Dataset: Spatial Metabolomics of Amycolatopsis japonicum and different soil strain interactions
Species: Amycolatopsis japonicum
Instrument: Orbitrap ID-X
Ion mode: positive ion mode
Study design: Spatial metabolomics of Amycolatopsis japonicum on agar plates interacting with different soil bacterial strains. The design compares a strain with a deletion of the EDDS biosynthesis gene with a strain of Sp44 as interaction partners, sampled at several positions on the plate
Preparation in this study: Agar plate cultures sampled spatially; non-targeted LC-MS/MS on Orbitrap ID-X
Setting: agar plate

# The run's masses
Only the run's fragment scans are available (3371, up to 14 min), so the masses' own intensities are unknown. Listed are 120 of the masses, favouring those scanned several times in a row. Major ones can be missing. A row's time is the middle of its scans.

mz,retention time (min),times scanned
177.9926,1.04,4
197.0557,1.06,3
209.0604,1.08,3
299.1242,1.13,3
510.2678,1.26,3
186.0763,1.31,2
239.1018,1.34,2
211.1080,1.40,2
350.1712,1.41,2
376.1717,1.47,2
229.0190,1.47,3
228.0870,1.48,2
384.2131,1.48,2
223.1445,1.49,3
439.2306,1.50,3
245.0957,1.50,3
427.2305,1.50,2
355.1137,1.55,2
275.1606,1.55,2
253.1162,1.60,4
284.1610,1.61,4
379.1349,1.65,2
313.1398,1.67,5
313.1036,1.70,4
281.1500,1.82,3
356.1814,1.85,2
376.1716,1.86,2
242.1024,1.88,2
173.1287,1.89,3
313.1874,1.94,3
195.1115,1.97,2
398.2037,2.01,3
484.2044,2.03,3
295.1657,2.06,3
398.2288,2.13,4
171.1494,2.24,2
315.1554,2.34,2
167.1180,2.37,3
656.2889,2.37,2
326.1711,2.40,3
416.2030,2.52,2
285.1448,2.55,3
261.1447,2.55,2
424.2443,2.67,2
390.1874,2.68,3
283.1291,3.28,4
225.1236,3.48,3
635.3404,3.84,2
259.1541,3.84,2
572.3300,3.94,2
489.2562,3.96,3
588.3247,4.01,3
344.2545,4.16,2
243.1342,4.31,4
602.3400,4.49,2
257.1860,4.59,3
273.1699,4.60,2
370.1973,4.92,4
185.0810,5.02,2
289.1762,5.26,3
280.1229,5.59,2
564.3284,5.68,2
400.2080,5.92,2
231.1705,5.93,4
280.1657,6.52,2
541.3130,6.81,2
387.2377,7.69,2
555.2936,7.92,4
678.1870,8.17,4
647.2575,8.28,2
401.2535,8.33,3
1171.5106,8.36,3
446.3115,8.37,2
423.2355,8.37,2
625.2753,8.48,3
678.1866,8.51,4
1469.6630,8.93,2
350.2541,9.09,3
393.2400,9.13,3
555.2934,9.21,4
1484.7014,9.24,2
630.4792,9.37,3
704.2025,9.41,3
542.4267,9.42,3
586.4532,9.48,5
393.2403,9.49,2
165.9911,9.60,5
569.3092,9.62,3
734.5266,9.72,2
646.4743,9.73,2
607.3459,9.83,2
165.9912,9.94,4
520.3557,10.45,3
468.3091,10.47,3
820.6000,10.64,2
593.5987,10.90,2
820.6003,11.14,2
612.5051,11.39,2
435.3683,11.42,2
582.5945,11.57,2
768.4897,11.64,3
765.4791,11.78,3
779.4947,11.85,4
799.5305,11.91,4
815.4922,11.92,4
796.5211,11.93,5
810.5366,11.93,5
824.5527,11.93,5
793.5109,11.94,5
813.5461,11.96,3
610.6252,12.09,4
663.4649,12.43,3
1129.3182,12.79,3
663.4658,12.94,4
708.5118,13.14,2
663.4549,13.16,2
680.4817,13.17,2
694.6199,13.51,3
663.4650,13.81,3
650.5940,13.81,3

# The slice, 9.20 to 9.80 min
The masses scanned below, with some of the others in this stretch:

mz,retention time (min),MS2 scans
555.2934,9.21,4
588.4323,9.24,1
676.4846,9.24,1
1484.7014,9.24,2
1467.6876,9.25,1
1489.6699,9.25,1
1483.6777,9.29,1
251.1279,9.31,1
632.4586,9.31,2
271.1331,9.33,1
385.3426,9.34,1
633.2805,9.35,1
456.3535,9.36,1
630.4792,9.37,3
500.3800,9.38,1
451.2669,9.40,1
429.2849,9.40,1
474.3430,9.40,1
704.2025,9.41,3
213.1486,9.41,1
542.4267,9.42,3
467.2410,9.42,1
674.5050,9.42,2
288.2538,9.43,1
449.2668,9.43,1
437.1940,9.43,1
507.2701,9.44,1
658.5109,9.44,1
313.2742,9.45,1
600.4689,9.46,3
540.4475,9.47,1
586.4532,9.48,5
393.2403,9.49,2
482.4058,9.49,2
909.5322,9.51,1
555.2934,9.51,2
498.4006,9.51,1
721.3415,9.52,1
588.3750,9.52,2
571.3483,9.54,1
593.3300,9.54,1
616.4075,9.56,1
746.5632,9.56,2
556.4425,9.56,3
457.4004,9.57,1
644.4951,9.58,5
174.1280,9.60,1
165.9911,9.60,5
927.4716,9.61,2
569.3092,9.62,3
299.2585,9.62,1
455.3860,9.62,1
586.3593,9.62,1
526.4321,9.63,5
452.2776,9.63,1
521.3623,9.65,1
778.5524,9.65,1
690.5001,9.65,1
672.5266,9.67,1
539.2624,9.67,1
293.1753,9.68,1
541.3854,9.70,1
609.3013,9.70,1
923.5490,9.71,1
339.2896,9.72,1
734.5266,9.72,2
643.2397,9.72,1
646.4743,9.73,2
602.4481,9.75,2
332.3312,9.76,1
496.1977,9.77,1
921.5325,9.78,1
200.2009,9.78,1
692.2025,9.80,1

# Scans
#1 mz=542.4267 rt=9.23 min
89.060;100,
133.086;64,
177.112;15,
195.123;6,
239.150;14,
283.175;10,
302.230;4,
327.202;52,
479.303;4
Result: Ion C27H60NO9+, likely [M+NH4]+ of C27H56O9; structure open. (p = 0.83).
Assigned peaks: 89.060 C4H9O2+ | 133.086 C6H13O3+ | 177.112 C8H17O4+ | 195.123 C8H19O5+ | 239.150 C10H23O6+ | 283.175 C12H27O7+ | 327.202 C14H31O8+
Possible structures for C27H56O9 [M+NH4]+ (probability): CCCCCCCCCCCOCCOCCOCCOCCOCCOCCOCCOCCO, p=14% | not listed, p=86%

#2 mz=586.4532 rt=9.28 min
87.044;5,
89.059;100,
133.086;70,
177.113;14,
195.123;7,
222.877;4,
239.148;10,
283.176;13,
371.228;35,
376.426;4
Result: Ion C29H64NO10+, likely [M+NH4]+ of C29H60O10; structure open. (p = 0.84).
Assigned peaks: 87.044 C4H7O2+ | 89.059 C4H9O2+ | 133.086 C6H13O3+ | 177.113 C8H17O4+ | 195.123 C8H19O5+ | 239.148 C10H23O6+ | 371.228 C16H35O9+

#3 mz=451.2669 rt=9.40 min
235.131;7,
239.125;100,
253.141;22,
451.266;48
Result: Ion C23H40NaO7+, likely [M+Na]+ of C23H40O7; structure open. (p = 0.98).
Assigned peaks: 235.131 C12H20NaO3+ | 239.125 C11H20NaO4+ | 253.141 C12H22NaO4+ (loss of C11H18O3) | 451.266 precursor
Possible structures for C23H40O7 [M+Na]+ (probability): CCOC(=O)C(C)C1CCC(CC(C)OC(=O)C(C)C2CCC(CC(O)CC)O2)O1 (in silico), p=7% | CCC(O)CC1CCC(C(C)C(=O)OC(CC)CC2CCC(C(C)C(=O)OC)O2)O1 (in silico), p=3% | CCC(CC1CCC(C(C)C(=O)O)O1)OC(=O)C(C)C1CCC(CC(O)C(C)C)O1 (in silico), p=3% | not listed, p=87%

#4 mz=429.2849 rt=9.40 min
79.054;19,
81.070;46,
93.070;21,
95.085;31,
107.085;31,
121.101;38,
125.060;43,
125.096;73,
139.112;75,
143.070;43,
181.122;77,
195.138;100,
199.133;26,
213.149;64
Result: Comes out with scan 3, and the two masses fit one molecule, C23H40O7, as [M+Na]+ there and [M+H]+ here. The ion is then C23H41O7+.
Assigned peaks: 79.054 C6H7+ | 81.070 C6H9+ | 93.070 C7H9+ | 95.085 C7H11+ | 107.085 C8H11+ | 121.101 C9H13+ | 125.060 C7H9O2+ | 125.096 C8H13O+ | 139.112 C9H15O+ | 143.070 C7H11O3+ | 181.122 C11H17O2+ | 195.138 C12H19O2+ | 199.133 C11H19O3+ | 213.149 C12H21O3+

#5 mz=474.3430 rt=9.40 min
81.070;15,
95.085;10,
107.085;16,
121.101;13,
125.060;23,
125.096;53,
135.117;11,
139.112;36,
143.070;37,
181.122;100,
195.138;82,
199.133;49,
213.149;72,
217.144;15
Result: Ion C25H48NO7+, likely [M+NH4]+ of C25H44O7; structure open. (p = 0.99). Class: Carboxylic acids and derivatives.
Assigned peaks: 81.070 C6H9+ | 95.085 C7H11+ | 107.085 C8H11+ | 121.101 C9H13+ | 125.060 C7H9O2+ | 125.096 C8H13O+ | 135.117 C10H15+ | 139.112 C9H15O+ | 143.070 C7H11O3+ | 181.122 C11H17O2+ | 195.138 C12H19O2+ | 199.133 C11H19O3+ | 213.149 C12H21O3+ | 217.144 C11H21O4+

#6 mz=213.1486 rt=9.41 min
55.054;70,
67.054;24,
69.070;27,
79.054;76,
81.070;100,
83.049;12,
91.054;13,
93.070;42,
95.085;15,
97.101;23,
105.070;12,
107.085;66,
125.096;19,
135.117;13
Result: The ion is C12H21O3+. May be an in-source fragment. (p = 1.00).
Assigned peaks: 55.054 C4H7+ (loss of C8H14O3) | 67.054 C5H7+ (loss of C7H14O3) | 69.070 C5H9+ (loss of C7H12O3) | 79.054 C6H7+ (loss of C6H14O3) | 81.070 C6H9+ (loss of C6H12O3) | 83.049 C5H7O+ (loss of C7H14O2) | 91.054 C7H7+ | 93.070 C7H9+ (loss of C5H12O3) | 95.085 C7H11+ (loss of C5H10O3) | 97.101 C7H13+ (loss of C5H8O3) | 105.070 C8H9+ | 107.085 C8H11+ (loss of C4H10O3) | 125.096 C8H13O+ (loss of C4H8O2) | 135.117 C10H15+ (loss of C2H6O3)

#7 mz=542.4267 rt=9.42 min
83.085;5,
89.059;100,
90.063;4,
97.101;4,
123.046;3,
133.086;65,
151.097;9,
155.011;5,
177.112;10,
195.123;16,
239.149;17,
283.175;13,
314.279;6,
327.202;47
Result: Ion C27H60NO9+, likely [M+NH4]+ of C27H56O9; structure open. (p = 0.83).
Assigned peaks: 83.085 C6H11+ | 89.059 C4H9O2+ | 97.101 C7H13+ | 133.086 C6H13O3+ | 151.097 C6H15O4+ | 177.112 C8H17O4+ | 195.123 C8H19O5+ | 239.149 C10H23O6+ | 283.175 C12H27O7+ | 327.202 C14H31O8+
Possible structures for C27H56O9 [M+NH4]+ (probability): CCCCCCCCCCCOCCOCCOCCOCCOCCOCCOCCOCCO, p=14% | not listed, p=86%

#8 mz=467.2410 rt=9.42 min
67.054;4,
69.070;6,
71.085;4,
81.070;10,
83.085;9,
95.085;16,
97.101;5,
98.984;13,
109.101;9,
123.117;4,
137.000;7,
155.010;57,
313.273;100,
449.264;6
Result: Appears at about the same time as scan 3, and the two masses fit one molecule, C23H40O7, as [M+Na]+ there and [M+K]+ here. So this ion is probably C23H40KO7+.
Assigned peaks: 67.054 C5H7+ | 69.070 C5H9+ | 71.085 C5H11+ | 81.070 C6H9+ | 83.085 C6H11+ | 95.085 C7H11+ | 97.101 C7H13+ | 98.984 C2H4KO2+ | 109.101 C8H13+ | 137.000 C5H6KO2+ | 155.010 C5H8KO3+ | 313.273 C19H37O3+ (loss of C4H3KO4)

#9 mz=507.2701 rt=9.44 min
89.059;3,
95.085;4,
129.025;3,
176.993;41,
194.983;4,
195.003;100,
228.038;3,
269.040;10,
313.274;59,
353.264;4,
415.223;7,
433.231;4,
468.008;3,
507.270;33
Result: [M+Na]+ of LPG 16:0, C22H45O9P. (p = 0.91).
Assigned peaks: 95.085 C7H11+ | 176.993 C3H7NaO5P+ | 195.003 C3H9NaO6P+ | 269.040 C6H15NaO8P+ | 313.274 C19H37O3+ (loss of C3H8NaO6P) | 507.270 precursor

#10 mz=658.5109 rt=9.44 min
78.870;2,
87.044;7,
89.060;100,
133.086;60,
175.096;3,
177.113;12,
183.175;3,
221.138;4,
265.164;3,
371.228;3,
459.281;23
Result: Ion C33H72NO11+, likely [M+NH4]+ of C33H68O11; structure open. (p = 0.78).
Assigned peaks: 87.044 C4H7O2+ | 89.060 C4H9O2+ | 133.086 C6H13O3+ | 177.113 C8H17O4+ | 221.138 C10H21O5+ | 459.281 C20H43O11+ (loss of C13H29N)
Possible structures for C33H68O11 [M+NH4]+ (probability): C13-Alcohol-10-ethoxylate, CCCCCCCCCCCCCOCCOCCOCCOCCOCCOCCOCCOCCOCCOCCO, p=23% | CCCCCCCCCCCC(C)OCCOCCOCCOCCOCCOCCOCCOCCOCCOCCO, p=20% | CC(C)CCCCCCCCCCOCCOCCOCCOCCOCCOCCOCCOCCOCCOCCO, p=5% | not listed, p=52%

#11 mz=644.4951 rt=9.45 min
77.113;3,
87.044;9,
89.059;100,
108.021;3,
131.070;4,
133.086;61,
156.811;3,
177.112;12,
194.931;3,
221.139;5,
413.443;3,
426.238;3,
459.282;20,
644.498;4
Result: Ion C32H70NO11+, likely [M+NH4]+ of C32H66O11; structure open. (p = 0.89).
Assigned peaks: 87.044 C4H7O2+ | 89.059 C4H9O2+ | 133.086 C6H13O3+ | 177.112 C8H17O4+ | 221.139 C10H21O5+ | 644.498 precursor
Possible structures for C32H66O11 [M+NH4]+ (probability): CCCCCCCCCCCCOCCOCCOCCOCCOCCOCCOCCOCCOCCOCCO, p=37% | CC(C)CC(C)CC(CC(C)C)OCCOCCOCCOCCOCCOCCOCCOCCOCCOCCO, p=6% | CCCCCCCCCCC(C)OCCOCCOCCOCCOCCOCCOCCOCCOCCOCCO (in silico), p=4% | not listed, p=53%

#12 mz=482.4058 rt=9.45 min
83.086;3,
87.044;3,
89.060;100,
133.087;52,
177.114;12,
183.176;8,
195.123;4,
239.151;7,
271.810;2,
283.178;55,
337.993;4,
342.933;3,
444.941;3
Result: Ion C25H56NO7+, likely [M+NH4]+ of C25H52O7; structure open. (p = 0.87). Class: Organooxygen compounds. This scan alone may not settle the call.
Assigned peaks: 195.123 C8H19O5+
Possible structures for C25H52O7 [M+NH4]+ (probability): CCCCCCCCCCCCCOCCOCCOCCOCCOCCOCCO, p=25% | CCCCCCCCCCCC(C)OCCOCCOCCOCCOCCOCCO (in silico), p=5% | not listed, p=70%

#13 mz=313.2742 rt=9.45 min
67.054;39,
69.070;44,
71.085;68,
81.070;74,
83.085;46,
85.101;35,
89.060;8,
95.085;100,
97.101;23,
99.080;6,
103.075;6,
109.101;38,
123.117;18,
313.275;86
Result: The ion is C19H37O3+. (p = 1.00).
Assigned peaks: 67.054 C5H7+ | 69.070 C5H9+ | 71.085 C5H11+ | 81.070 C6H9+ | 83.085 C6H11+ | 85.101 C6H13+ | 95.085 C7H11+ | 97.101 C7H13+ | 99.080 C6H11O+ | 103.075 C5H11O2+ | 109.101 C8H13+ | 123.117 C9H15+ (loss of C10H22O3) | 313.275 precursor

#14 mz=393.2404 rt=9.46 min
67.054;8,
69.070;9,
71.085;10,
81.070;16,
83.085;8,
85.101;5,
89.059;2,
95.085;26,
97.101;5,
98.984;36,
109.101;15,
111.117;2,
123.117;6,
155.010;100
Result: The ion is C19H38O6P+. (p = 0.99).
Assigned peaks: 67.054 C5H7+ | 69.070 C5H9+ | 71.085 C5H11+ | 81.070 C6H9+ | 83.085 C6H11+ | 85.101 C6H13+ | 95.085 C7H11+ | 97.101 C7H13+ | 98.984 H4O4P+ | 109.101 C8H13+ | 123.117 C9H15+ | 155.010 C3H8O5P+

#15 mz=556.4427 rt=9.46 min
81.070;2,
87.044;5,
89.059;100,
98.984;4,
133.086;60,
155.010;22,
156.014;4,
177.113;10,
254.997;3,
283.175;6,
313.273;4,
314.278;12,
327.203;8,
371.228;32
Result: [M+NH4]+ of C28H58O9; probably Octaethylene glycol monododecyl ether, CCCCCCCCCCCCOCCOCCOCCOCCOCCOCCOCCOCCO or a near isomer. (p = 0.72).
Assigned peaks: 87.044 C4H7O2+ | 89.059 C4H9O2+ | 133.086 C6H13O3+ | 177.113 C8H17O4+ | 283.175 C12H27O7+ | 371.228 C16H35O9+ (loss of C12H27N)

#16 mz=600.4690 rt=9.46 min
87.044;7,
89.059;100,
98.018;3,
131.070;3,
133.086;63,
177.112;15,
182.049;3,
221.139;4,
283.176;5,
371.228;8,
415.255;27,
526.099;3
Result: [M+NH4]+ of C30H62O10; probably Polidocanol, CCCCCCCCCCCCOCCOCCOCCOCCOCCOCCOCCOCCOCCO or a near isomer. (p = 0.86).
Assigned peaks: 87.044 C4H7O2+ | 89.059 C4H9O2+ | 133.086 C6H13O3+ | 177.112 C8H17O4+ | 371.228 C16H35O9+ | 415.255 C18H39O10+ (loss of C12H27N)

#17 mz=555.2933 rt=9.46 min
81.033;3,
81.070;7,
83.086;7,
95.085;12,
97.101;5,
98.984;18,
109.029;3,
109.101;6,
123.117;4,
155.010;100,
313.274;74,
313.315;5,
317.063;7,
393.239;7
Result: Likely the lipid LPI 16:0 (C25H49O12P, [M+H-H2O]+). (p = 0.82).
Assigned peaks: 81.070 C6H9+ | 83.086 C6H11+ | 95.085 C7H11+ | 97.101 C7H13+ | 98.984 H4O4P+ | 109.101 C8H13+ | 155.010 C3H8O5P+ | 313.274 C19H37O3+ | 317.063 C9H18O10P+ | 393.239 C19H38O6P+ (loss of C6H10O5)

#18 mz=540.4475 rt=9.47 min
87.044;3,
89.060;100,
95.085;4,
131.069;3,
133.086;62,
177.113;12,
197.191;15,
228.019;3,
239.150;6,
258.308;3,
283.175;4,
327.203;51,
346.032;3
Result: [M+NH4]+ of C28H58O8; a weak lead is CCCCCCCCCCCCCCOCCOCCOCCOCCOCCOCCOCCO or something close to it. (p = 0.60).
Assigned peaks: 197.191 C13H25O+ | 283.175 C12H27O7+

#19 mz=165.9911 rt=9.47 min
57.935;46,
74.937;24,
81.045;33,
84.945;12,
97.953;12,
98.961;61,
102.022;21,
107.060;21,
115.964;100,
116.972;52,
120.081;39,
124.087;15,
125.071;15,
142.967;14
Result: Likely inorganic or metal-containing ion. (p = 0.80)

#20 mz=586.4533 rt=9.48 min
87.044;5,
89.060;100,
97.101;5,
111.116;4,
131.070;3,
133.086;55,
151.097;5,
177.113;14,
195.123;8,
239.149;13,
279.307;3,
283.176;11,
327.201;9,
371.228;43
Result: Ion C29H64NO10+, likely [M+NH4]+ of C29H60O10; structure open. (p = 0.84).
Assigned peaks: 87.044 C4H7O2+ | 89.060 C4H9O2+ | 97.101 C7H13+ | 133.086 C6H13O3+ | 151.097 C6H15O4+ | 177.113 C8H17O4+ | 195.123 C8H19O5+ | 239.149 C10H23O6+ | 283.176 C12H27O7+ | 327.201 C14H31O8+ | 371.228 C16H35O9+

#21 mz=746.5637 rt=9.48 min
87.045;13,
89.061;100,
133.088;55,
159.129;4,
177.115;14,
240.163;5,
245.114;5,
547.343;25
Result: Ion formula probably C37H80NO13+. This spectrum alone may not be enough to confirm it.

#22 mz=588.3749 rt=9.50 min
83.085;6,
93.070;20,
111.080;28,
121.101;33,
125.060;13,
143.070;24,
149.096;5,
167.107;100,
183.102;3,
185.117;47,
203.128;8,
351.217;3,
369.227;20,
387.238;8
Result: Ion C30H54NO10+, likely [M+NH4]+ of C30H50O10; structure open. (p = 0.98). Class: Carboxylic acids and derivatives.
Assigned peaks: 83.085 C6H11+ | 93.070 C7H9+ | 111.080 C7H11O+ | 121.101 C9H13+ | 125.060 C7H9O2+ | 143.070 C7H11O3+ | 149.096 C10H13O+ | 167.107 C10H15O2+ | 185.117 C10H17O3+ | 203.128 C10H19O4+ | 369.227 C20H33O6+ | 387.238 C20H35O7+
Possible structures for C30H50O10 [M+NH4]+ (probability): CC(O)CC1CCC(C(C)C(=O)OC(C)CC2CCC(C(C)C(=O)OC(C)CC3CCC(C(C)C(=O)O)O3)O2)O1 (in silico), p=22% | not listed, p=78%

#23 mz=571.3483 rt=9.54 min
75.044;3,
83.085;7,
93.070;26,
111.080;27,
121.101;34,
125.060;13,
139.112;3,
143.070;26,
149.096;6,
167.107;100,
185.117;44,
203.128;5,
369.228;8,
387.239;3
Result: Comes out with scan 22, and the two masses fit one molecule, C30H50O10, as [M+NH4]+ there and [M+H]+ here. That would make the ion C30H51O10+.
Assigned peaks: 83.085 C6H11+ | 93.070 C7H9+ | 111.080 C7H11O+ | 121.101 C9H13+ | 125.060 C7H9O2+ | 143.070 C7H11O3+ | 149.096 C10H13O+ | 167.107 C10H15O2+ | 185.117 C10H17O3+ | 203.128 C10H19O4+ | 369.228 C20H33O6+
Possible structures for C30H50O10 [M+H]+ (probability): CC(O)CC1CCC(C(C)C(=O)OC(C)CC2CCC(C(C)C(=O)OC(C)CC3CCC(C(C)C(=O)O)O3)O2)O1 (in silico), p=20% | not listed, p=80%

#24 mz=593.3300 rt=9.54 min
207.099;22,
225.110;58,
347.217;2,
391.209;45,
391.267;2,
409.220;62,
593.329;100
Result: Appears at about the same time as scan 22, and together they fit one molecule, C30H50O10, as [M+NH4]+ there and [M+Na]+ here. The ion is then C30H50NaO10+.
Assigned peaks: 207.099 C10H16NaO3+ | 225.110 C10H18NaO4+ | 391.209 C20H32NaO6+ | 409.220 C20H34NaO7+ (loss of C10H16O3) | 593.329 precursor
Possible structures for C30H50O10 [M+Na]+ (probability): CC(O)CC1CCC(C(C)C(=O)OC(C)CC2CCC(C(C)C(=O)OC(C)CC3CCC(C(C)C(=O)O)O3)O2)O1 (in silico), p=13% | O=C(O)CCCCCCCCC(=O)OC(=O)CCCCCCCCC(=O)OC(=O)CCCCCCCCC(=O)O, p=8% | not listed, p=79%

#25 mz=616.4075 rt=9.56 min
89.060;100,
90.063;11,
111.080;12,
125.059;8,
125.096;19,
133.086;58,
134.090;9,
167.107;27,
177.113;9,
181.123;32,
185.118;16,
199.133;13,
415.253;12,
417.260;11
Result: By mass alone: 167.107 C10H15O2+, 133.086 C6H13O3+, 125.096 C8H13O+, 111.080 C7H11O+, 89.060 C4H9O2+. Possible markers: 133.086 (polyethylene glycol unit), 89.060 (polyethylene glycol unit). No confident formula. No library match.

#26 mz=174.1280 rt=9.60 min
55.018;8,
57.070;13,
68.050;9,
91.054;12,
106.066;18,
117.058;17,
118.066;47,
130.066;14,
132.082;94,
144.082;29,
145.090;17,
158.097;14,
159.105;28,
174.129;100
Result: Precursor loses C3H6 to 132.082, C4H8 to 118.066, C5H8 to 106.066. By mass alone: 130.066 C9H8N+, 91.054 C7H7+, 68.050 C4H6N+. No confident formula. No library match.

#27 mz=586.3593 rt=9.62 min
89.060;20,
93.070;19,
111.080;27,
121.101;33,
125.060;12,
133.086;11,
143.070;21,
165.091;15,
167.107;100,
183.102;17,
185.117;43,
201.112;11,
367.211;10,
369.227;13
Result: Ion C30H52NO10+, likely [M+NH4]+ of C30H48O10; structure open. (p = 0.99).
Assigned peaks: 89.060 C4H9O2+ | 93.070 C7H9+ | 111.080 C7H11O+ | 121.101 C9H13+ | 125.060 C7H9O2+ | 133.086 C6H13O3+ | 143.070 C7H11O3+ | 165.091 C10H13O2+ | 167.107 C10H15O2+ | 183.102 C10H15O3+ | 185.117 C10H17O3+ | 201.112 C10H17O4+ | 367.211 C20H31O6+ | 369.227 C20H33O6+

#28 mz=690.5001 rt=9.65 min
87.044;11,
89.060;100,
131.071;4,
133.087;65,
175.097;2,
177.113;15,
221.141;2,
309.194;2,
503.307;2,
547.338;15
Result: Ion C33H72NO13+, likely [M+NH4]+ of C33H68O13; structure open. This scan alone may not settle the call. (p = 0.90).
Assigned peaks: 87.044 C4H7O2+ | 89.060 C4H9O2+ | 133.087 C6H13O3+
Possible structures for C33H68O13 [M+NH4]+ (probability): CCCCCCCCCOCCOCCOCCOCCOCCOCCOCCOCCOCCOCCOCCOCCO, p=44% | not listed, p=56%

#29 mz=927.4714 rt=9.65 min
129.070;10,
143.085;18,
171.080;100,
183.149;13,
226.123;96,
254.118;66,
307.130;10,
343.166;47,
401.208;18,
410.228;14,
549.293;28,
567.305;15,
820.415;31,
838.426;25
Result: By mass alone: 143.085 C11H11+, 129.070 C10H9+. No confident formula. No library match.

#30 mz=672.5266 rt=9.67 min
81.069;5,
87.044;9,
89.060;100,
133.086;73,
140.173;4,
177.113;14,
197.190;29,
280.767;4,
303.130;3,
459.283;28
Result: Ion C34H74NO11+, likely [M+NH4]+ of C34H70O11; structure open. (p = 0.90). Class: Organooxygen compounds.
Assigned peaks: 81.069 C6H9+ | 87.044 C4H7O2+ | 89.060 C4H9O2+ | 133.086 C6H13O3+ | 177.113 C8H17O4+ | 197.190 C13H25O+
Possible structures for C34H70O11 [M+NH4]+ (probability): CCCCCCCCCCCCCCOCCOCCOCCOCCOCCOCCOCCOCCOCCOCCO, p=28% | CCCCCCCCCCCCC(C)OCCOCCOCCOCCOCCOCCOCCOCCOCCOCCO (in silico), p=5% | not listed, p=67%

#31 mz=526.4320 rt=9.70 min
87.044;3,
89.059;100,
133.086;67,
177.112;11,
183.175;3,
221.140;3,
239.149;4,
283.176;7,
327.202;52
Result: Ion C27H60NO8+, likely [M+NH4]+ of C27H56O8; structure open. (p = 0.99).
Assigned peaks: 239.149 C10H23O6+ | 283.176 C12H27O7+ | 327.202 C14H31O8+ (loss of C13H29N)
Possible structures for C27H56O8 [M+NH4]+ (probability): CCCCCCCCCCCCCOCCOCCOCCOCCOCCOCCOCCO, p=19% | CCCCCCCCCCCC(C)OCCOCCOCCOCCOCCOCCOCCO (in silico), p=10% | not listed, p=71%

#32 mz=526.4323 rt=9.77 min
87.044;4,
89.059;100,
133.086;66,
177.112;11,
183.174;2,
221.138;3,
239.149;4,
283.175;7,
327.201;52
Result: Ion C27H60NO8+, likely [M+NH4]+ of C27H56O8; structure open. (p = 0.99).
Assigned peaks: 239.149 C10H23O6+ | 283.175 C12H27O7+ | 327.201 C14H31O8+ (loss of C13H29N)
Possible structures for C27H56O8 [M+NH4]+ (probability): CCCCCCCCCCCCCOCCOCCOCCOCCOCCOCCOCCO, p=19% | CCCCCCCCCCCC(C)OCCOCCOCCOCCOCCOCCOCCO (in silico), p=10% | not listed, p=71%

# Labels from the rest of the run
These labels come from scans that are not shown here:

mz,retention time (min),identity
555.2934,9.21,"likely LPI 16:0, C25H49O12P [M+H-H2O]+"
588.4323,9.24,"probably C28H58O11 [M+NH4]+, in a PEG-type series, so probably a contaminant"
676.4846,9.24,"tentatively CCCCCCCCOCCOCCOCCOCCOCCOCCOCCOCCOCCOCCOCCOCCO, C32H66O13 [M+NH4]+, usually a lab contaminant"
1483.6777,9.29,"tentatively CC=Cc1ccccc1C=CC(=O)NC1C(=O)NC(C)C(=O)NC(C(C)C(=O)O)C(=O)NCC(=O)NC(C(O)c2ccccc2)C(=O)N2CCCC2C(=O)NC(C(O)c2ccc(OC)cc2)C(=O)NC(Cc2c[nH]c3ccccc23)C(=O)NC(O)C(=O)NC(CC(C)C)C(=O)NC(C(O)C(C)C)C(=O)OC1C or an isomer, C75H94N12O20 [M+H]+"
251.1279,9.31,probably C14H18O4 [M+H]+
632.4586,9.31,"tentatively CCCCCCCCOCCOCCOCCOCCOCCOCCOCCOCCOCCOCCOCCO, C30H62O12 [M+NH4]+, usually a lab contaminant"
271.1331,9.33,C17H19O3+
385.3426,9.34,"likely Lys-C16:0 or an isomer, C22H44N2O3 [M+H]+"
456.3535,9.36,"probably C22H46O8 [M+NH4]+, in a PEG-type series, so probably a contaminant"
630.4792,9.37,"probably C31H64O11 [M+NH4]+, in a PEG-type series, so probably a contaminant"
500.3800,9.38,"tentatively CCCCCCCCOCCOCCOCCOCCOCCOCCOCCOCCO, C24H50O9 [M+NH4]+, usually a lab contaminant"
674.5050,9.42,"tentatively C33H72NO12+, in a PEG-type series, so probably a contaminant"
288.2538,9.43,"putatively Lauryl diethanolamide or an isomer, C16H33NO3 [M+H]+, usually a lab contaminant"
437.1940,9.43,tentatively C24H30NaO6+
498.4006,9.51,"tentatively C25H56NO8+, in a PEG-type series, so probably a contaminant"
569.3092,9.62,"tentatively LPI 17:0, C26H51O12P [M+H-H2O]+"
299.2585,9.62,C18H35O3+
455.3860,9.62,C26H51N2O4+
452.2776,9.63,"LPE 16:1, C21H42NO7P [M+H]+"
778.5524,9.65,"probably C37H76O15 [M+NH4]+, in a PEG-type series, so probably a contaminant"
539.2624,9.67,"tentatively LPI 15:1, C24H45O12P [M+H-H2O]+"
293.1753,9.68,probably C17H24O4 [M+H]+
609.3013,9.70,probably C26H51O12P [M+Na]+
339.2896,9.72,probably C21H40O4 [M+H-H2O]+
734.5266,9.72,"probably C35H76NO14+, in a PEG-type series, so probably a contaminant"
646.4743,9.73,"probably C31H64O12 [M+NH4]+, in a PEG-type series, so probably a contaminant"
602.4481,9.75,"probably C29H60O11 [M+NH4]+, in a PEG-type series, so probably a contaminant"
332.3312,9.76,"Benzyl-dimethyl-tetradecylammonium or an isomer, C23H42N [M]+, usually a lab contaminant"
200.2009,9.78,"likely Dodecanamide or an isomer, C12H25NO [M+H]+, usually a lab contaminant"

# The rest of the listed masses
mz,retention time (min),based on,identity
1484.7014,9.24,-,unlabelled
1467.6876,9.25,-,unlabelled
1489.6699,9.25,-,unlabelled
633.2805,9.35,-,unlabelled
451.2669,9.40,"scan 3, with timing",probably [M+Na]+ of the molecule that gives 429.2849 (C23H40O7)
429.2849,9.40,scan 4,probably C23H40O7 [M+H]+
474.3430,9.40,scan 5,probably C25H44O7 [M+NH4]+
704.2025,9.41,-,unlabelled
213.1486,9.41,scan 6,C12H21O3+
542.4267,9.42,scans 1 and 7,"probably C27H56O9 [M+NH4]+, in a PEG-type series, so probably a contaminant"
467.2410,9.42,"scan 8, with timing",probably [M+K]+ of the molecule that gives 429.2849 (C23H40O7)
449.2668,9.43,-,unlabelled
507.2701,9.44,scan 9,"LPG 16:0, C22H45O9P [M+Na]+"
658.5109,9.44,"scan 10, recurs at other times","probably C33H68O11 [M+NH4]+ (perhaps background, or a peak's tail)"
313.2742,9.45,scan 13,C19H37O3+
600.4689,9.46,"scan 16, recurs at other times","likely Polidocanol or an isomer, C30H62O10 [M+NH4]+, usually a lab contaminant (perhaps background, or a peak's tail)"
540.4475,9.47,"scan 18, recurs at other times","tentatively CCCCCCCCCCCCCCOCCOCCOCCOCCOCCOCCOCCO or an isomer, C28H58O8 [M+NH4]+, usually a lab contaminant (perhaps background, or a peak's tail)"
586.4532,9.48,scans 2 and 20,"probably C29H60O10 [M+NH4]+, in a PEG-type series, so probably a contaminant"
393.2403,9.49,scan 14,C19H38O6P+
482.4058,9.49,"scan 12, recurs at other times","probably C25H52O7 [M+NH4]+ (perhaps background, or a peak's tail)"
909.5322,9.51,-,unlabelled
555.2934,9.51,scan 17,"likely LPI 16:0, C25H49O12P [M+H-H2O]+"
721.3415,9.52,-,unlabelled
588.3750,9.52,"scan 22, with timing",probably [M+NH4]+ of the molecule that gives 571.3483 (C30H50O10)
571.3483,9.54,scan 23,probably C30H50O10 [M+H]+
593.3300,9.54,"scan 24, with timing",probably [M+Na]+ of the molecule that gives 571.3483 (C30H50O10)
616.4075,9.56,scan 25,unlabelled
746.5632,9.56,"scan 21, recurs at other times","tentatively C37H80NO13+ (perhaps background, or a peak's tail)"
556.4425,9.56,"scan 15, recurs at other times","likely Octaethylene glycol monododecyl ether or an isomer, C28H58O9 [M+NH4]+, usually a lab contaminant (perhaps background, or a peak's tail)"
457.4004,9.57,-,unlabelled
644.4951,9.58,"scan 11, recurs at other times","probably C32H66O11 [M+NH4]+ (perhaps background, or a peak's tail)"
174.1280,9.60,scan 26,unlabelled
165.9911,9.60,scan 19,probably an inorganic or metal-containing ion
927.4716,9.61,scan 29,unlabelled
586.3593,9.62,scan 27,probably C30H48O10 [M+NH4]+
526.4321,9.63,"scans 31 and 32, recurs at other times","probably C27H56O8 [M+NH4]+ (perhaps background, or a peak's tail)"
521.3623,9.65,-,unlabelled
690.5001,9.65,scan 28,"probably C33H68O13 [M+NH4]+, in a PEG-type series, so probably a contaminant"
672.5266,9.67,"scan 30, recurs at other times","probably C34H70O11 [M+NH4]+ (perhaps background, or a peak's tail)"
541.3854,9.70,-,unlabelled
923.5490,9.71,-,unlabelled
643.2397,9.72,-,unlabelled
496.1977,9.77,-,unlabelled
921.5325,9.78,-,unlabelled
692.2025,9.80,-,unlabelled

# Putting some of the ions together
- At 9.40 min, 3 masses probably come from one molecule, C23H40O7: 429.2849 [M+H]+, 451.2669 [M+Na]+ and 467.2410 [M+K]+.
- At 9.54 min, 3 masses probably come from one molecule, C30H50O10: 571.3483 [M+H]+, 593.3300 [M+Na]+ and 588.3750 [M+NH4]+.